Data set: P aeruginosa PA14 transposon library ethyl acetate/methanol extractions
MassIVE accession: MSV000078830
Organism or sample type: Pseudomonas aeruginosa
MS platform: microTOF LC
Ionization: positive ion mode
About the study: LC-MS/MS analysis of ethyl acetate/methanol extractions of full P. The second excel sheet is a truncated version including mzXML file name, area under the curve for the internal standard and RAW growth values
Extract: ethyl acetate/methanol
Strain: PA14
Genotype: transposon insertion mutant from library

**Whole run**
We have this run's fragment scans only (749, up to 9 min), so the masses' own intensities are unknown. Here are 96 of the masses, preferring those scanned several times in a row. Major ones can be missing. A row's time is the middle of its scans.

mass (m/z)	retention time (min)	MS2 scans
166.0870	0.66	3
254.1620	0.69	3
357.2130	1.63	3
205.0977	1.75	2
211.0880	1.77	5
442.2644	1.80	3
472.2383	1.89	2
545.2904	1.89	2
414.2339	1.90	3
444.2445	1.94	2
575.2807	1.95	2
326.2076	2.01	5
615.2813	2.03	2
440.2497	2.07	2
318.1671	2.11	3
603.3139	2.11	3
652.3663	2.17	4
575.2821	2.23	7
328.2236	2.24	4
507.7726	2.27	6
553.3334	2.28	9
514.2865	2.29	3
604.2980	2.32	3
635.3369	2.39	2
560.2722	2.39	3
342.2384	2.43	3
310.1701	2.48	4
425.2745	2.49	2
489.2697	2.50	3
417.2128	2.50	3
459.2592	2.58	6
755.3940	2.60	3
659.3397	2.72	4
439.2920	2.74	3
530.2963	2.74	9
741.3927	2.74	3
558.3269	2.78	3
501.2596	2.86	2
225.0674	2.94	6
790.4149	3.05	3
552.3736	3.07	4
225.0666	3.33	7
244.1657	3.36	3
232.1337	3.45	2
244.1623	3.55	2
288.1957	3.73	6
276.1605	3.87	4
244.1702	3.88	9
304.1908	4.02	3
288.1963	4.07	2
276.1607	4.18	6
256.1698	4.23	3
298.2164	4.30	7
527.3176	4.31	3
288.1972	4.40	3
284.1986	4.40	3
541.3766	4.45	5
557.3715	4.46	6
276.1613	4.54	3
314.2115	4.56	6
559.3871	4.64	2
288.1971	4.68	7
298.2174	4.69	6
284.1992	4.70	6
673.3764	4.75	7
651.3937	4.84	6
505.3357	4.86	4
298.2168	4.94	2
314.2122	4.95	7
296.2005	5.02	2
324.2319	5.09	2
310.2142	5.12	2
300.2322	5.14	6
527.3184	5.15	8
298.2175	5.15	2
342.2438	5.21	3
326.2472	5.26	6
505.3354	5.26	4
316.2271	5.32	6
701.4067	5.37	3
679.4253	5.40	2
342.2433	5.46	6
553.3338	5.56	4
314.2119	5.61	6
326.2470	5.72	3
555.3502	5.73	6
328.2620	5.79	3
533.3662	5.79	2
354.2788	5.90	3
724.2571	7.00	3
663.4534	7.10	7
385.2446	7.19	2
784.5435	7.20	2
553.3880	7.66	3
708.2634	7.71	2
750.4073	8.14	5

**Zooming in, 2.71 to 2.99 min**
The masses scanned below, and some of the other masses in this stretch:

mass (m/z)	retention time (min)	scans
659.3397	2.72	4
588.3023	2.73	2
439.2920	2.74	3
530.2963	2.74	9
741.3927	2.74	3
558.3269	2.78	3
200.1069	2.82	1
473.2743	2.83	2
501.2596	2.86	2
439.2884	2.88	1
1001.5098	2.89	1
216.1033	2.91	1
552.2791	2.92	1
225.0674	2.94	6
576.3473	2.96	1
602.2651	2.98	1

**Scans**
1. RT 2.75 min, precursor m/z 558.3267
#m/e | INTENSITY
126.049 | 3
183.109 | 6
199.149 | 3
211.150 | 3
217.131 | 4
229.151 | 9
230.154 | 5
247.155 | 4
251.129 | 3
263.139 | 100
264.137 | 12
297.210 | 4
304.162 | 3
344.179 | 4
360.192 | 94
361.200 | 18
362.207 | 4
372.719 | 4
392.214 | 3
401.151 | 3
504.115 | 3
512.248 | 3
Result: [M+H]+ of C29H43N5O6; a weak lead is CC(C)C(N)C(=O)NC(C(=O)N1CCCC1C(=O)N1CCCC1C(=O)NC(Cc1ccccc1)C(=O)O)C(C)C or something close to it. Confidence 0.63.
Peaks:
  183.109 C4H15N4O4+
  230.154 C15H20NO+
  263.139 C14H19N2O3+
  264.137 C18H18NO+
  344.179 C15H26N3O6+
  361.200 C21H29O5+

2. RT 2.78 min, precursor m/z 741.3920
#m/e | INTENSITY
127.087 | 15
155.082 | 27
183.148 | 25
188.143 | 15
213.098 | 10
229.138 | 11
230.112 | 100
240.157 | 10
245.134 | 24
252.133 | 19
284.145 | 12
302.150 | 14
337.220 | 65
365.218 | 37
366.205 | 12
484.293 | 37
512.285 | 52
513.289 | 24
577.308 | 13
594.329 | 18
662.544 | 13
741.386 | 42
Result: Tentative composition C36H53N8O9+. Confidence 0.58.
Peaks:
  127.087 C6H11N2O+
  155.082 C7H11N2O2+
  183.148 C10H19N2O+
  188.143 C13H18N+
  252.133 C12H18N3O3+
  302.150 C16H20N3O3+
  741.386 C36H53N8O9+ precursor
Ranked candidates for C36H52N8O9 [M+H]+:
  CCC(C)C(NC(=O)C1CCCN1C(=O)CNC(=O)C1CCCN1C(=O)C(N)Cc1ccccc1)C(=O)N1CCCC1C(=O)NC(CC(N)=O)C(=O)O (38%)
  other (62%)

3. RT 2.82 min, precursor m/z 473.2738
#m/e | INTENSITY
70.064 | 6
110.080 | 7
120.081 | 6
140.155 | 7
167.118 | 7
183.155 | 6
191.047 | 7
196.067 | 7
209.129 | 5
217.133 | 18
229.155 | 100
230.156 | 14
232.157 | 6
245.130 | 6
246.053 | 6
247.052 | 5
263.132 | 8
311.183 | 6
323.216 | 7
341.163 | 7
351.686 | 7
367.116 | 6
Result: Ion C25H37N4O5+, likely [M+H]+ of C25H36N4O5; structure open. A better scan would help confirm this. Confidence 0.83.
Peaks:
  70.064 C4H8N+
  120.081 C8H10N+
  167.118 C9H15N2O+
  209.129 C11H17N2O2+
  217.133 C13H17N2O+
  229.155 C11H21N2O3+
  263.132 C9H19N4O5+
Ranked candidates for C25H36N4O5 [M+H]+:
  CCC(C)C(NC(=O)C1CCCN1C(=O)C(Cc1ccccc1)NC(=O)C1CCCN1)C(=O)O (in silico) (15%)
  CC(C)CC(NC(=O)C1CCCN1C(=O)C(Cc1ccccc1)NC(=O)C1CCCN1)C(=O)O (in silico) (3%)
  other (82%)

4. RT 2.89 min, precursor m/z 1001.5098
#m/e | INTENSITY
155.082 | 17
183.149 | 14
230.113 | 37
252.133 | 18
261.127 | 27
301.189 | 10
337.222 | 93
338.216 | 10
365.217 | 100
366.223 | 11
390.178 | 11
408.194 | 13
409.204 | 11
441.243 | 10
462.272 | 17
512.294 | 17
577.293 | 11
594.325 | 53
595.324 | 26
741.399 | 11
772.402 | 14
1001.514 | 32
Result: [M+H]+ of C50H68N10O12; a weak lead is CCC(C)C(NC(=O)C1CCCN1C(=O)CNC(=O)C1CCCN1C(=O)C(Cc1ccccc1)NC(=O)C1CCCN1C(=O)C(N)Cc1ccc(O)cc1)C(=O)N1CCCC1C(=O)NC(CC(N)=O)C(=O)O or something close to it. Confidence 0.51.
Peaks:
  155.082 C7H11N2O2+
  183.149 C10H19N2O+
  1001.514 C50H69N10O12+ precursor
Ranked candidates for C50H68N10O12 [M+H]+:
  CCC(C)C(NC(=O)C1CCCN1C(=O)CNC(=O)C1CCCN1C(=O)C(Cc1ccccc1)NC(=O)C1CCCN1C(=O)C(N)Cc1ccc(O)cc1)C(=O)N1CCCC1C(=O)NC(CC(N)=O)C(=O)O (38%)
  other (62%)

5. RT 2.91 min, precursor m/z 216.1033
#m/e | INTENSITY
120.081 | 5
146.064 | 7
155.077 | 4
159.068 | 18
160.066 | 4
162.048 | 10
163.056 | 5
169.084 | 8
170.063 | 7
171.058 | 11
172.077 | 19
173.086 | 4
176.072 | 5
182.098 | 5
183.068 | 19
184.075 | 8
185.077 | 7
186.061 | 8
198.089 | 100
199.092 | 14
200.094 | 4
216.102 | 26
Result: Tentative composition C13H14NO2+.

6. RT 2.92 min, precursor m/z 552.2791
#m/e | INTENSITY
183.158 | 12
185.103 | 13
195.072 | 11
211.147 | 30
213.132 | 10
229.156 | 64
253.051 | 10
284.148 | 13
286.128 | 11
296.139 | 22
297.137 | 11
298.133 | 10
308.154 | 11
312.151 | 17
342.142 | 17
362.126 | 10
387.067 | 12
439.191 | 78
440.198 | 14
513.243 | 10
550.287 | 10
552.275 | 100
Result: Tentative composition C27H39N5NaO6+. Another ion of the same compound would help confirm this. Confidence 0.69.
Peaks:
  183.158 C7H20N4Na+
  362.126 C17H17N5NaO3+
  552.275 C27H39N5NaO6+ precursor

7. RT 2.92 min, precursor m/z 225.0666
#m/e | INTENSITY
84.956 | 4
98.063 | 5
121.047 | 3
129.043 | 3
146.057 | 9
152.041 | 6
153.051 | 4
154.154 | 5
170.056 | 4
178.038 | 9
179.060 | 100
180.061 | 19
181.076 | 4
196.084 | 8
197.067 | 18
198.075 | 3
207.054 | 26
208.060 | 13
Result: C13H8N2O2, seen as [M+H]+; assigned to phenazine-1-carboxylic acid, O=C(O)c1cccc2nc3ccccc3nc12. A better scan would help confirm this. Confidence 0.90.
Peaks:
  179.060 C12H7N2+ (loss of CH2O2)
  207.054 C13H7N2O+ (loss of H2O)
Ranked candidates for C13H8N2O2 [M+H]+:
  phenazine-1-carboxylic acid, O=C(O)c1cccc2nc3ccccc3nc12 (90%)
  other (10%)

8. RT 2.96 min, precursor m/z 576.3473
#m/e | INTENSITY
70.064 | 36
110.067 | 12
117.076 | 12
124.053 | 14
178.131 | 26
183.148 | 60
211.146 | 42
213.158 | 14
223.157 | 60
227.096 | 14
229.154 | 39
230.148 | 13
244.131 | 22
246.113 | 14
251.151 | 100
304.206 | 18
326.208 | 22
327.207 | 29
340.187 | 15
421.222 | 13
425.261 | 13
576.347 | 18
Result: Ion C28H46N7O6+, likely [M+H]+ of C28H45N7O6; structure open. Confidence 0.87. Likely class: Polypeptides. A better scan would help confirm this.
Peaks:
  70.064 C4H8N+
  227.096 C5H15N4O6+
  229.154 C11H21N2O3+
  230.148 C10H20N3O3+
  421.222 C19H29N6O5+
  576.347 C28H46N7O6+ precursor

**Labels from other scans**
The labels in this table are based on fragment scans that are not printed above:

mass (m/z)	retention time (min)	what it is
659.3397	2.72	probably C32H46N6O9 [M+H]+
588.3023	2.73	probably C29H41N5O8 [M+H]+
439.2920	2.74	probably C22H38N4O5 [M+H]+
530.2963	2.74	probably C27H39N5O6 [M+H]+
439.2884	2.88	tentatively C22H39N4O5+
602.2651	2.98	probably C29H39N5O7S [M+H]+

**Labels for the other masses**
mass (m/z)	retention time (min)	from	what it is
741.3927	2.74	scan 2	tentatively C36H53N8O9+
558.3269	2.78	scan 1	tentatively CC(C)C(N)C(=O)NC(C(=O)N1CCCC1C(=O)N1CCCC1C(=O)NC(Cc1ccccc1)C(=O)O)C(C)C or an isomer, C29H43N5O6 [M+H]+
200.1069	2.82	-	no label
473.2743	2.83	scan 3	probably C25H36N4O5 [M+H]+
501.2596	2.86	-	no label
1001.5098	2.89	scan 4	tentatively CCC(C)C(NC(=O)C1CCCN1C(=O)CNC(=O)C1CCCN1C(=O)C(Cc1ccccc1)NC(=O)C1CCCN1C(=O)C(N)Cc1ccc(O)cc1)C(=O)N1CCCC1C(=O)NC(CC(N)=O)C(=O)O or an isomer, C50H68N10O12 [M+H]+
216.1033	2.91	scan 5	tentatively C13H14NO2+
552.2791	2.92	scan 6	tentatively C27H39N5NaO6+
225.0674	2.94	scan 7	likely phenazine-1-carboxylic acid, C13H8N2O2 [M+H]+
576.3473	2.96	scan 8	probably C28H45N7O6 [M+H]+